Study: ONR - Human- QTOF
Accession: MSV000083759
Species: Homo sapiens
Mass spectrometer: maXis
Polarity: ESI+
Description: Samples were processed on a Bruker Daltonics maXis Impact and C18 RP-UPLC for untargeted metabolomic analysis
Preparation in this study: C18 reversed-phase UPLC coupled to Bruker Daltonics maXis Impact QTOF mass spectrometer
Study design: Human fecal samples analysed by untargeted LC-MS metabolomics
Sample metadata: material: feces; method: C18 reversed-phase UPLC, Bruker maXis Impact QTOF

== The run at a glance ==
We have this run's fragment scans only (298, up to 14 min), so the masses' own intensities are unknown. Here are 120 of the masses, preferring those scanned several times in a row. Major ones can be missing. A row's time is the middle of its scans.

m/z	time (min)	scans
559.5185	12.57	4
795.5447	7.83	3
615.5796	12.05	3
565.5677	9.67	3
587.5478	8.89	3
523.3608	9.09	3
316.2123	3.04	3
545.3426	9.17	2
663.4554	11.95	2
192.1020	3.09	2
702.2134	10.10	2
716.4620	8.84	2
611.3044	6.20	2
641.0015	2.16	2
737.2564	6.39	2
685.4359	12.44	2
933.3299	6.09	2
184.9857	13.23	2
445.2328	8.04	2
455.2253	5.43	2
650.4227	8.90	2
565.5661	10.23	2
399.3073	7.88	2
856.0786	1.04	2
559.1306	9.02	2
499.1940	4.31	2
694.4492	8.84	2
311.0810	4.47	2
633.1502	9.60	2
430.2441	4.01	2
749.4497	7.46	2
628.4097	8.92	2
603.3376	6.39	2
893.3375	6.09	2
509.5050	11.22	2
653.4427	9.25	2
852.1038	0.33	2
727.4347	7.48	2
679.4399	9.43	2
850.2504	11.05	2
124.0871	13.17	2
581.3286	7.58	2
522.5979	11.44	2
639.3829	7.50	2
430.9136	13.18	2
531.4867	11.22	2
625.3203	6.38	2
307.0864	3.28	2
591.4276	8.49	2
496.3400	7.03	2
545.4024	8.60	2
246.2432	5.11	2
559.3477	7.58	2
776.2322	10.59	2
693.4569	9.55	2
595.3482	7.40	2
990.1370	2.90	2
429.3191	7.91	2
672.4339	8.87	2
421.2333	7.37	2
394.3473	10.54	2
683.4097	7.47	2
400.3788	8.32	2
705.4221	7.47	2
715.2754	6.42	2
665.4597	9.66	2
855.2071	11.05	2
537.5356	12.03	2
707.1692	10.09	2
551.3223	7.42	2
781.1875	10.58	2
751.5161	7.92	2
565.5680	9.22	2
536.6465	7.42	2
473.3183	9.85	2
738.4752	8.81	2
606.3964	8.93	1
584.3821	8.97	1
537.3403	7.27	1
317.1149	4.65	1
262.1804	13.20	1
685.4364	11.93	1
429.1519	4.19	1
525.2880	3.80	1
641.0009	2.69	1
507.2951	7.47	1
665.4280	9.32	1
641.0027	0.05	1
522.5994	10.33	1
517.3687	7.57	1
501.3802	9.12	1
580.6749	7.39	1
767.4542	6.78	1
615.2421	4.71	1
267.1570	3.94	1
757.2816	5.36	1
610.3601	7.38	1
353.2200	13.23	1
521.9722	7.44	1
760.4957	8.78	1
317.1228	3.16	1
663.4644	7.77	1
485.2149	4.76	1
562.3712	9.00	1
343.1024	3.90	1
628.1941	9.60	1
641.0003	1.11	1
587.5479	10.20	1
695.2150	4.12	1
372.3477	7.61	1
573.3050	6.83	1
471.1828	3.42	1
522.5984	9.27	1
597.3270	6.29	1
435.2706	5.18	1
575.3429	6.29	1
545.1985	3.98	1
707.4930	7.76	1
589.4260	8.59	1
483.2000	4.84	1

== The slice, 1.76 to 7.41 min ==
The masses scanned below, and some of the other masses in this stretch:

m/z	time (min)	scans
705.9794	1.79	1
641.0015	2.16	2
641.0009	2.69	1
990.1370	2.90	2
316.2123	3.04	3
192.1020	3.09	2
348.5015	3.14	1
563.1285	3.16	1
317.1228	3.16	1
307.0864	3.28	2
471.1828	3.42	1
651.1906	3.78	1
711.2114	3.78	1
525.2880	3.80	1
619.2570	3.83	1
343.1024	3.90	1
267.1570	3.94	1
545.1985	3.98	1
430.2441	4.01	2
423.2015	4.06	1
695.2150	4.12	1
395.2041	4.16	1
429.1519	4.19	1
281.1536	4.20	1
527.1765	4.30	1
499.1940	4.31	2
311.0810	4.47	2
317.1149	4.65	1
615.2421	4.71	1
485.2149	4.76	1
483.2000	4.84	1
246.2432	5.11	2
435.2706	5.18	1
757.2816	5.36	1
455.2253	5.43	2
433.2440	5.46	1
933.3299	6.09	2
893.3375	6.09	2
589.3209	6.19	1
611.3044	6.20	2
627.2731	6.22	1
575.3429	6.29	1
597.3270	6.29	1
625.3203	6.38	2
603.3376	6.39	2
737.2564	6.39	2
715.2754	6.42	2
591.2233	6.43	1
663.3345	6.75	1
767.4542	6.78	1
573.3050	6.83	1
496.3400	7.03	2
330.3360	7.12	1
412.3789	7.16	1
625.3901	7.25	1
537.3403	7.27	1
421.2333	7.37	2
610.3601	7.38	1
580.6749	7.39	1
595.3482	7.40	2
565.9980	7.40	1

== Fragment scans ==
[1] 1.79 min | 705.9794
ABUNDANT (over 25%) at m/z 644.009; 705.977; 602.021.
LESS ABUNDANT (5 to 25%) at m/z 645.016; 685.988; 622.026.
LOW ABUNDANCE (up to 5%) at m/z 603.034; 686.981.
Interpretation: No annotation.

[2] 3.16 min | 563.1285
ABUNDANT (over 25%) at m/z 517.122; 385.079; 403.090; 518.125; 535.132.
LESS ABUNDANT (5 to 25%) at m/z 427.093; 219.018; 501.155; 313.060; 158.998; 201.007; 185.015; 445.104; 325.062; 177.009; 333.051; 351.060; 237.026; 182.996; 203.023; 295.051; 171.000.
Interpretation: Losses from the precursor: CO to 535.132, CH2O2 to 517.122. Formula candidates: C32H23N2O6S+ 0.09.

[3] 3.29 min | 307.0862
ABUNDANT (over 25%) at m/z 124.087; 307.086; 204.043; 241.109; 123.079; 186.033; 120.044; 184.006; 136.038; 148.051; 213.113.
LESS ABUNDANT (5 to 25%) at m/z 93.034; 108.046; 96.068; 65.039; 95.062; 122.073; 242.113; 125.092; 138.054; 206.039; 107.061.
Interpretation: [M+H]+ of C13H14N4O3S, probably Cc1cc(C)nc(NS(=O)(=O)c2ccc(NC=O)cc2)n1. (p = 0.72).
Fragment ions:
65.039 C5H5+
93.034 C6H5O+
107.061 C6H7N2+ (piece *c1nc(C)cc(C)n1)
120.044 C7H6NO+ (piece *c1ccc(NC=O)cc1)
124.087 C6H10N3+ (piece *Nc1nc(C)cc(C)n1)
136.038 C7H6NO2+ (loss of C6H9N3OS)
138.054 C7H8NO2+ (loss of C6H7N3OS)
148.051 C7H6N3O+ (loss of C6H9NO2S)
184.006 C7H6NO3S+ (piece *S(=O)(=O)c1ccc(NC=O)cc1)
186.033 C6H8N3O2S+ (piece *S(=O)(=O)Nc1nc(C)cc(C)n1)
204.043 C6H10N3O3S+ (loss of C7H5N)
206.039 C9H8N3OS+ (loss of C4H7NO2)
213.113 C12H13N4+ (loss of CH2O3S)
241.109 C13H13N4O+ (loss of H2O2S)
307.086 C13H15N4O3S+ (precursor)
Candidates for C13H14N4O3S [M+H]+, with the chance of each:
Cc1cc(C)nc(NS(=O)(=O)c2ccc(NC=O)cc2)n1 (0.72)
none of these (0.28)

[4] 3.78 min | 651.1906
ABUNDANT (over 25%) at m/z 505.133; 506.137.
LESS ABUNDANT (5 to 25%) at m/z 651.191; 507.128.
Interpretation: Tentative composition C28H36NaO16+. (p = 0.62).
Fragment ions:
505.133 C22H26NaO12+ (loss of C6H10O4)
651.191 C28H36NaO16+ (precursor)
Candidates for C28H36O16 [M+Na]+, with the chance of each:
COc1cc(OC2OC(COC(=O)c3cc(OC)c(OC4OC(C)C(O)C(O)C4O)c(OC)c3)C(O)C(O)C2O)ccc1O (0.14)
none of these (0.86)

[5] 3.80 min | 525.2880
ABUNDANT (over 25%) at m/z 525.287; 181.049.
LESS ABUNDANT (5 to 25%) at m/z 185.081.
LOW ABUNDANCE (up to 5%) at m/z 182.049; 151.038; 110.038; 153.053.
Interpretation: [M+Na]+ of C22H46O12, probably undecaethylene glycol, OCCOCCOCCOCCOCCOCCOCCOCCOCCOCCOCCO. This ion alone may not settle the call. (p = 0.78).
Fragment ions:
151.038 C8H7O3+
181.049 C9H9O4+
185.081 C9H13O4+
525.287 C22H46NaO12+ (precursor)

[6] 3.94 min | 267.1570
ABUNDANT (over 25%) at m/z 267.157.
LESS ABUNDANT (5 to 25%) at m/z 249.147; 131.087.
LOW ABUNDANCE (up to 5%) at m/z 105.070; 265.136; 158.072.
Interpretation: Tentative composition C13H24NaO4+. (p = 0.83).
Fragment ions:
105.070 C8H9+
249.147 C13H22NaO3+ (loss of H2O)
267.157 C13H24NaO4+ (precursor)

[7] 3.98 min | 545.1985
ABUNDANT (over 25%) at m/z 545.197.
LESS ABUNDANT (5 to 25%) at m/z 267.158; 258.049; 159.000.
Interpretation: Tentative composition C26H34NaO11+. This scan alone may not settle the call. (p = 0.82).
Fragment ions:
258.049 C12H11NaO5+•
545.197 C26H34NaO11+ (precursor)

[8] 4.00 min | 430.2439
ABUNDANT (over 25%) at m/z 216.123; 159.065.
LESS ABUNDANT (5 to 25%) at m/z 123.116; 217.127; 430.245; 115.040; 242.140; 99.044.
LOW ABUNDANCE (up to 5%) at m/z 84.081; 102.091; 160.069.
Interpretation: [M+H]+ of C21H35NO8, probably COC(=O)CCC(=O)OCCN1C(C)(C)CC(OC(=O)CCC(=O)OC)CC1(C)C. (p = 0.78).
Fragment ions:
84.081 C5H10N+ tetrahydropyridinium (piperidine type)
99.044 C5H7O2+
102.091 C5H12NO+
115.040 C5H7O3+ (piece *C(=O)CCC(=O)OC)
123.116 C9H15+
159.065 C7H11O4+ (piece *CCOC(=O)CCC(=O)OC)
216.123 C10H18NO4+
242.140 C12H20NO4+ (loss of C9H16O4)
430.245 C21H36NO8+ (precursor)
Candidates for C21H35NO8 [M+H]+, with the chance of each:
COC(=O)CCC(=O)OCCN1C(C)(C)CC(OC(=O)CCC(=O)OC)CC1(C)C (0.78)
none of these (0.22)

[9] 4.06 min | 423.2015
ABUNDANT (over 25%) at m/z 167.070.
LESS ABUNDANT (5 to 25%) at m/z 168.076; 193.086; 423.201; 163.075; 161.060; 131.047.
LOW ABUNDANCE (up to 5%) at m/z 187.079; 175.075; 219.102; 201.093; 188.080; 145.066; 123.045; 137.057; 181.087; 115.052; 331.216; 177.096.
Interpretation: [M+H]+ of C22H30O8; best candidate, uncertain: 5,5'-Dimethoxysecoisolariciresinol, COc1cc(CC(CO)C(CO)Cc2cc(OC)c(O)c(OC)c2)cc(OC)c1O. (p = 0.53). Likely class: Dibenzylbutane lignans.
Fragment ions:
161.060 C10H9O2+
163.075 C10H11O2+
167.070 C9H11O3+
175.075 C11H11O2+
193.086 C11H13O3+
219.102 C13H15O3+
423.201 C22H31O8+ (precursor)
Candidates for C22H30O8 [M+H]+, with the chance of each:
5,5'-Dimethoxysecoisolariciresinol, COc1cc(CC(CO)C(CO)Cc2cc(OC)c(O)c(OC)c2)cc(OC)c1O (0.53)
COc1cc(CC(O)C(O)CC(O)CCc2cc(OC)c(O)c(OC)c2)ccc1O (0.04)
none of these (0.43)

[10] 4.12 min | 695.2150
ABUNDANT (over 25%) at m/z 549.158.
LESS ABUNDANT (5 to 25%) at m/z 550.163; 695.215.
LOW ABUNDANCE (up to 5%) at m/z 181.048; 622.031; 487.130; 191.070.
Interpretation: Tentative composition C30H40NaO17+. (p = 0.74).
Fragment ions:
549.158 C24H30NaO13+ (loss of C6H10O4)
695.215 C30H40NaO17+ (precursor)

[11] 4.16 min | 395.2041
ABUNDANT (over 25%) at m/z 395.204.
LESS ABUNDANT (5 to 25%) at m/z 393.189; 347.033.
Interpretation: Ion formula C19H32NaO7+; adduct and structure open. This ion alone may not settle the call.

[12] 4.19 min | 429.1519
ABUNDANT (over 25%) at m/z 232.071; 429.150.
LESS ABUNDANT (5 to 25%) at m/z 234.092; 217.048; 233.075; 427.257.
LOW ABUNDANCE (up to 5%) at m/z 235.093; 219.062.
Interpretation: [M+Na]+ of C21H26O8; best candidate, uncertain: COc1cc(C(O)C(CO)Oc2c(OC)cc(C=CCO)cc2OC)ccc1O. (p = 0.59).
Fragment ions:
217.048 C10H10NaO4+
232.071 C11H13NaO4+•
429.150 C21H26NaO8+ (precursor)
Candidates for C21H26O8 [M+Na]+, with the chance of each:
COc1cc(C(O)C(CO)Oc2c(OC)cc(C=CCO)cc2OC)ccc1O (0.59)
COc1ccc(C(O)C(CO)Oc2c(OC)cc(C=CCO)cc2OC)cc1O (0.04)
none of these (0.37)

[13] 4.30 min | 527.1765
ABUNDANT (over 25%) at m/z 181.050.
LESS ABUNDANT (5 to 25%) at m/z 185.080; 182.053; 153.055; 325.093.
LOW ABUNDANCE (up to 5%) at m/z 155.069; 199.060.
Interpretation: Tentatively COc1cc(C(=O)OCC2OC(Oc3cc(OC)c(OC)c(OC)c3)C(O)C(O)C2O)cc(OC)c1O or a related isomer (C24H30O13, [M+H]+). (p = 0.53).
Fragment ions:
153.055 C8H9O3+
181.050 C9H9O4+
185.080 C9H13O4+
199.060 C9H11O5+
325.093 C15H17O8+
Candidates for C24H30O13 [M+H]+, with the chance of each:
COc1cc(C(=O)OCC2OC(Oc3cc(OC)c(OC)c(OC)c3)C(O)C(O)C2O)cc(OC)c1O (0.12)
COc1cc(OC)c(OC2OC(COC(=O)c3cc(OC)c(O)c(OC)c3)C(O)C(O)C2O)c(OC)c1 (in silico) (0.04)
none of these (0.84)

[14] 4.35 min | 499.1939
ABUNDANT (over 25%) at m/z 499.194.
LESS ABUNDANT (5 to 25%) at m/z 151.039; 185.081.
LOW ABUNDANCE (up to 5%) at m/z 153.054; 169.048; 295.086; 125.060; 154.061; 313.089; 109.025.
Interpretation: Ion C25H32NaO9+, likely [M+Na]+ of C25H32O9; structure open. This ion alone may not settle the call. (p = 0.87).
Fragment ions:
125.060 C7H9O2+
151.039 C8H7O3+
153.054 C8H9O3+
169.048 C6H10NaO4+
185.081 C9H13O4+
313.089 C12H18NaO8+ (loss of C13H14O)
499.194 C25H32NaO9+ (precursor)

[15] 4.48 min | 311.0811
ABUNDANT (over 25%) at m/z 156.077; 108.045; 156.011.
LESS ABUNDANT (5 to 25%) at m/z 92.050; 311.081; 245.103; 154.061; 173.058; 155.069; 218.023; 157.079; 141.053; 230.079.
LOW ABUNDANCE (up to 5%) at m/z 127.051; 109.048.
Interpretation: [M+H]+ of C12H14N4O4S, probably Sulfadimethoxine, COc1cc(NS(=O)(=O)c2ccc(N)cc2)nc(OC)n1. (p = 0.79).
Fragment ions:
92.050 C6H6N+ (piece *c1ccc(N)cc1)
108.045 C6H6NO+
127.051 C5H7N2O2+ (loss of C7H8N2O2S)
154.061 C6H8N3O2+ (piece *Nc1cc(OC)nc(OC)n1)
156.011 C6H6NO2S+ (piece *S(=O)(=O)c1ccc(N)cc1)
156.077 C6H10N3O2+ (piece *Nc1cc(OC)nc(OC)n1)
218.023 C6H8N3O4S+ (piece *S(=O)(=O)Nc1cc(OC)nc(OC)n1)
245.103 C12H13N4O2+ (loss of H2O2S)
311.081 C12H15N4O4S+ (precursor)
Candidates for C12H14N4O4S [M+H]+, with the chance of each:
Sulfadimethoxine, COc1cc(NS(=O)(=O)c2ccc(N)cc2)nc(OC)n1 (0.79)
sulphamoprine, COc1cc(OC)nc(NS(=O)(=O)c2ccc(N)cc2)n1 (0.09)
Sulfadoxine, COc1ncnc(NS(=O)(=O)c2ccc(N)cc2)c1OC (0.05)
none of these (0.07)

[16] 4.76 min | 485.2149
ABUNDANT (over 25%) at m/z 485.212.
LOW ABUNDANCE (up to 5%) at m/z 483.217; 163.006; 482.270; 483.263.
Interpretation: Tentative composition C25H34NaO8+. This scan alone may not settle the call.

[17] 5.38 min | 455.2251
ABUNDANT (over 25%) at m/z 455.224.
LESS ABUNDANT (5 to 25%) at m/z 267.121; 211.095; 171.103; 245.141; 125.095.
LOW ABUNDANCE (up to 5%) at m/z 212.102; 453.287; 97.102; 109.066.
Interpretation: Tentative composition C21H36NaO9+.
Fragment ions:
97.102 C7H13+
109.066 C7H9O+
125.095 C6H14NaO+
211.095 C9H16NaO4+
455.224 C21H36NaO9+ (precursor)

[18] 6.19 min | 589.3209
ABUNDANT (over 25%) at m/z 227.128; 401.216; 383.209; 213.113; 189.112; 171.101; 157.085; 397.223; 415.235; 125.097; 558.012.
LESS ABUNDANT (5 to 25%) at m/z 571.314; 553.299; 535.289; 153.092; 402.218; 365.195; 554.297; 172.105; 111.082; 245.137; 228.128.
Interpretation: Tentative composition C29H49O12+.
Fragment ions:
111.082 C7H11O+
125.097 C8H13O+
153.092 C9H13O2+
157.085 C8H13O3+
171.101 C9H15O3+
189.112 C9H17O4+
213.113 C11H17O4+
227.128 C12H19O4+
245.137 C12H21O5+
365.195 C20H29O6+
383.209 C20H31O7+
397.223 C21H33O7+ (loss of C8H16O5)
401.216 C20H33O8+ (loss of C9H16O4)
415.235 C21H35O8+ (loss of C8H14O4)
535.289 C29H43O9+ (loss of 3 H2O)
553.299 C29H45O10+ (loss of 2 H2O)
571.314 C29H47O11+ (loss of H2O)

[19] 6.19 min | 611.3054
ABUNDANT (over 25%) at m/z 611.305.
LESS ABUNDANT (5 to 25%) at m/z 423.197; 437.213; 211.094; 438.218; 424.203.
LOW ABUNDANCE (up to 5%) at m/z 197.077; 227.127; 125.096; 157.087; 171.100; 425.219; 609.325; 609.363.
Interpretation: Tentative composition C29H48NaO12+.
Fragment ions:
125.096 C8H13O+
157.087 C8H13O3+
211.094 C9H16NaO4+
423.197 C20H32NaO8+ (loss of C9H16O4)
425.219 C22H33O8+ (loss of C7H15NaO4)
437.213 C21H34NaO8+ (loss of C8H14O4)
611.305 C29H48NaO12+ (precursor)

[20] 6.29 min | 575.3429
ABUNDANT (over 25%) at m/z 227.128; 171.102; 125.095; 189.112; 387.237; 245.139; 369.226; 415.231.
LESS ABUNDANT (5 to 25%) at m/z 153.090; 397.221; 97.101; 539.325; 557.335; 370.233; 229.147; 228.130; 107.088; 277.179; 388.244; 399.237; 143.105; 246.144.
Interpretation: Tentative composition C29H51O11+.
Fragment ions:
97.101 C7H13+
125.095 C8H13O+
153.090 C9H13O2+
171.102 C9H15O3+
189.112 C9H17O4+
227.128 C12H19O4+
245.139 C12H21O5+
277.179 C17H25O3+
369.226 C20H33O6+
370.233 C20H34O6+•
387.237 C20H35O7+ (loss of C9H16O4)
397.221 C21H33O7+ (loss of C8H18O4)
399.237 C21H35O7+ (loss of C8H16O4)
415.231 C21H35O8+ (loss of C8H16O3)
539.325 C29H47O9+ (loss of 2 H2O)
557.335 C29H49O10+ (loss of H2O)

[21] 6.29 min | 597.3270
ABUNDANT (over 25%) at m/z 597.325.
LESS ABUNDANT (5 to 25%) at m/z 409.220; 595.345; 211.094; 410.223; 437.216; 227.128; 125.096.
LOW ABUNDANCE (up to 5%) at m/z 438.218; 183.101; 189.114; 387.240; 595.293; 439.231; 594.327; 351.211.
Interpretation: Tentative composition C29H50NaO11+.
Fragment ions:
125.096 C8H13O+
183.101 C10H15O3+
211.094 C9H16NaO4+
227.128 C12H19O4+
387.240 C20H35O7+
437.216 C21H34NaO8+ (loss of C8H16O3)
597.325 C29H50NaO11+ (precursor)

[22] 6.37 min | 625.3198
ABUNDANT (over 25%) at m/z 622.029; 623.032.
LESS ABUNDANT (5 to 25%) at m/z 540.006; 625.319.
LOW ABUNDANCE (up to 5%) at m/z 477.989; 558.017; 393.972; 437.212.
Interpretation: Tentative composition C30H50NaO12+. This scan alone may not settle the call. Some main peaks are unassigned, so the spectrum may be mixed.

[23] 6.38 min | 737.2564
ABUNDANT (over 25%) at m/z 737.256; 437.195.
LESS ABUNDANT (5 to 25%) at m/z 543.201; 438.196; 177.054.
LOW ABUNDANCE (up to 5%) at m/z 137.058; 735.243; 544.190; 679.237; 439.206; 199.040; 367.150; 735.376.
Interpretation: Ion C40H42NaO12+, likely [M+Na]+ of C40H42O12; structure open. This scan alone may not settle the call. (p = 0.85).
Fragment ions:
137.058 C6H10NaO2+
199.040 C12H7O3+
737.256 C40H42NaO12+ (precursor)
Candidates for C40H42O12 [M+Na]+, with the chance of each:
COc1cc(C=CC(=O)OCC(Cc2ccc(O)c(OC)c2)C(COC(=O)C=Cc2ccc(O)c(OC)c2)Cc2ccc(O)c(OC)c2)ccc1O (0.31)
COc1ccc(C=CC(=O)OCC(Cc2ccc(O)c(OC)c2)C(COC(=O)C=Cc2ccc(O)c(OC)c2)Cc2ccc(O)c(OC)c2)cc1O (0.11)
none of these (0.58)

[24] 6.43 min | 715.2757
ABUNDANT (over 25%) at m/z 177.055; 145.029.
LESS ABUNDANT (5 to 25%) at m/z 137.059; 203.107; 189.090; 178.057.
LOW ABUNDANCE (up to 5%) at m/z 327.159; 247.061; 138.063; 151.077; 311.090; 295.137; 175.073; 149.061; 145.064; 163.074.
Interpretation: Appears at about the same time as scan 23, and the two masses fit one molecule, C40H42O12, as [M+Na]+ there and [M+H]+ here. So this ion is probably C40H43O12+.
Fragment ions:
137.059 C8H9O2+
145.029 C9H5O2+
177.055 C10H9O3+
189.090 C12H13O2+
203.107 C13H15O2+
247.061 C13H11O5+
327.159 C20H23O4+

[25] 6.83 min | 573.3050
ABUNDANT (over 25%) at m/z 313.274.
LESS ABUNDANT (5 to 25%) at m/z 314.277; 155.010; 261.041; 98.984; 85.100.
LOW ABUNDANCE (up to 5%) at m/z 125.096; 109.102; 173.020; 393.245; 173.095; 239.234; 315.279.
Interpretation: Probably LPI 16:0, C25H49O12P, as [M+H]+. (p = 0.89).
Fragment ions:
85.100 C6H13+
98.984 H4O4P+
125.096 C8H13O+
155.010 C3H8O5P+
261.041 C13H9O6+
313.274 C19H37O3+

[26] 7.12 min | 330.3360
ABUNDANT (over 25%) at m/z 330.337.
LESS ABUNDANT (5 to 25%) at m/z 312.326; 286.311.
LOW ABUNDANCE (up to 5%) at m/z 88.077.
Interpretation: Ion C20H44NO2+, likely [M+H]+ of C20H43NO2; structure open. (p = 0.72).
Fragment ions:
286.311 C18H40NO+ (loss of C2H4O)
312.326 C20H42NO+ (loss of H2O)
330.337 C20H44NO2+ (precursor)

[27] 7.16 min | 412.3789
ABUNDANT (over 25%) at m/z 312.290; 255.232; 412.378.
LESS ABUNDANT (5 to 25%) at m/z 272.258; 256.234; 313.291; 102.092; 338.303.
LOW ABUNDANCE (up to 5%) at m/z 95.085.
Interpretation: Ion C25H50NO3+, likely [M+H]+ of C25H49NO3; structure open. (p = 0.88).
Fragment ions:
95.085 C7H11+
102.092 C5H12NO+
255.232 C16H31O2+ (loss of C9H19NO)
272.258 C16H34NO2+ (loss of C9H16O)
312.290 C19H38NO2+ (loss of C6H12O)
338.303 C21H40NO2+ (loss of C4H10O)
412.378 C25H50NO3+ (precursor)
Candidates for C25H49NO3 [M+H]+, with the chance of each:
CCCCCCCCCCCCCC(=O)OCCN1C(C)(C)CC(O)CC1(C)C (in silico) (0.18)
none of these (0.82)

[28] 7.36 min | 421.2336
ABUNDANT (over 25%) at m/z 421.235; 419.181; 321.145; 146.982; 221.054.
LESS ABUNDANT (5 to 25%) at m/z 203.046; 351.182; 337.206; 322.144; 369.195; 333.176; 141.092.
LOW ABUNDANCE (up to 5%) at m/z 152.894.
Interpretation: Ion C18H39NaO7P+, likely [M+Na]+ of C18H39O7P; structure open. (p = 0.94).
Fragment ions:
141.092 C8H13O2+
146.982 C2H5NaO4P+
221.054 C6H15NaO5P+
321.145 C12H27NaO6P+ (loss of C6H12O)
421.235 C18H39NaO7P+ (precursor)
Candidates for C18H39O7P [M+Na]+, with the chance of each:
Tri(butoxyethyl)phosphate, CCCCOCCOP(=O)(OCCOCCCC)OCCOCCCC (0.16)
none of these (0.84)

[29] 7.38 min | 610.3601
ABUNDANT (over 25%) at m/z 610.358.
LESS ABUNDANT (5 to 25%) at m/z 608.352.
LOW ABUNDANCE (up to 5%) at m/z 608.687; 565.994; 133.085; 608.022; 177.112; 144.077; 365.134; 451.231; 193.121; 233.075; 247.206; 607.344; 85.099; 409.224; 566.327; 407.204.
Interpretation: Tentative composition C33H48N5O6+. This ion alone may not settle the call. (p = 0.77).
Fragment ions:
144.077 C5H10N3O2+
247.206 C17H27O+
407.204 C20H29N3O6+•
409.224 C23H29N4O3+
451.231 C25H31N4O4+ (loss of C8H17NO2)
566.327 C32H44N3O6+ (loss of CH4N2)
610.358 C33H48N5O6+ (precursor)

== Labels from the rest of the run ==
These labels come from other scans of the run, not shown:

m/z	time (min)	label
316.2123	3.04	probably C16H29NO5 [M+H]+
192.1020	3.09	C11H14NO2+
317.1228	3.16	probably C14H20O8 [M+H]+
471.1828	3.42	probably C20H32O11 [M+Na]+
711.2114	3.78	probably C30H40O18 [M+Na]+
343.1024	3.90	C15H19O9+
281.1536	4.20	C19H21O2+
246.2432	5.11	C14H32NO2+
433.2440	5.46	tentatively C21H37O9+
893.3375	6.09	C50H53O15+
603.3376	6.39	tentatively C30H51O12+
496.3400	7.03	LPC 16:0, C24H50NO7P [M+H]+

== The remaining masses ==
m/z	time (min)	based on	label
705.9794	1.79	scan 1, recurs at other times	unassigned (perhaps background, or a peak's tail)
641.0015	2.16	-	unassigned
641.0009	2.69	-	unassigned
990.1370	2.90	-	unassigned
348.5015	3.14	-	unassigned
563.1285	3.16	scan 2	unassigned
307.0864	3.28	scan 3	likely Cc1cc(C)nc(NS(=O)(=O)c2ccc(NC=O)cc2)n1, C13H14N4O3S [M+H]+
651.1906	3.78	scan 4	tentatively C28H36NaO16+
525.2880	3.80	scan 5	likely undecaethylene glycol, C22H46O12 [M+Na]+, usually a lab contaminant
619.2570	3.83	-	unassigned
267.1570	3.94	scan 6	tentatively C13H24NaO4+
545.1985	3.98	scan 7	tentatively C26H34NaO11+
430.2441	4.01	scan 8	likely COC(=O)CCC(=O)OCCN1C(C)(C)CC(OC(=O)CCC(=O)OC)CC1(C)C, C21H35NO8 [M+H]+, usually a lab contaminant
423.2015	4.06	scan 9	tentatively 5,5'-Dimethoxysecoisolariciresinol, C22H30O8 [M+H]+
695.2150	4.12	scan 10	tentatively C30H40NaO17+
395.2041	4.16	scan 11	probably C19H32NaO7+
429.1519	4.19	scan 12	tentatively COc1cc(C(O)C(CO)Oc2c(OC)cc(C=CCO)cc2OC)ccc1O, C21H26O8 [M+Na]+
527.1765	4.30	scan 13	tentatively COc1cc(C(=O)OCC2OC(Oc3cc(OC)c(OC)c(OC)c3)C(O)C(O)C2O)cc(OC)c1O or an isomer, C24H30O13 [M+H]+
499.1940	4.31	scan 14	probably C25H32O9 [M+Na]+
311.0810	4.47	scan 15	likely Sulfadimethoxine, C12H14N4O4S [M+H]+, often an added standard
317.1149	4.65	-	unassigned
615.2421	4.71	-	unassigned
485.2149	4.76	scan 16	tentatively C25H34NaO8+
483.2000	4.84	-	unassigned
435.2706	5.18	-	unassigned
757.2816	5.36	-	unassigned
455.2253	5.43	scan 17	tentatively C21H36NaO9+
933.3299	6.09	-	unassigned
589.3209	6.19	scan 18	tentatively C29H49O12+
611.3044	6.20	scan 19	tentatively C29H48NaO12+
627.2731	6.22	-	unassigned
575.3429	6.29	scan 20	tentatively C29H51O11+
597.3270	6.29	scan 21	tentatively C29H50NaO11+
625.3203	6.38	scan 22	tentatively C30H50NaO12+ (the spectrum may be mixed)
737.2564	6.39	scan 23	probably C40H42O12 [M+Na]+
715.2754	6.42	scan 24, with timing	probably [M+H]+ of the molecule that gives 737.2564 (C40H42O12)
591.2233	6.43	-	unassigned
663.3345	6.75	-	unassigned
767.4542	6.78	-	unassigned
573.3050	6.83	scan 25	likely LPI 16:0, C25H49O12P [M+H]+
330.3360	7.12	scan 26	probably C20H43NO2 [M+H]+
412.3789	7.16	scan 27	probably C25H49NO3 [M+H]+
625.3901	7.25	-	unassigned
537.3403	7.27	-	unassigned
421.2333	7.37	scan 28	probably C18H39O7P [M+Na]+
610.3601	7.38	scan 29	tentatively C33H48N5O6+
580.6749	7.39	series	probably a PEG-type polymer or detergent, one of a series with steps of C2H4O
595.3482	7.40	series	probably a PEG-type polymer or detergent, one of a series with steps of C2H4O
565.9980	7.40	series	probably a PEG-type polymer or detergent, one of a series with steps of C2H4O

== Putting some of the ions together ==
- At 6.39 min, 2 masses probably come from one molecule, C40H42O12: 737.2564 [M+Na]+ and 715.2754 [M+H]+.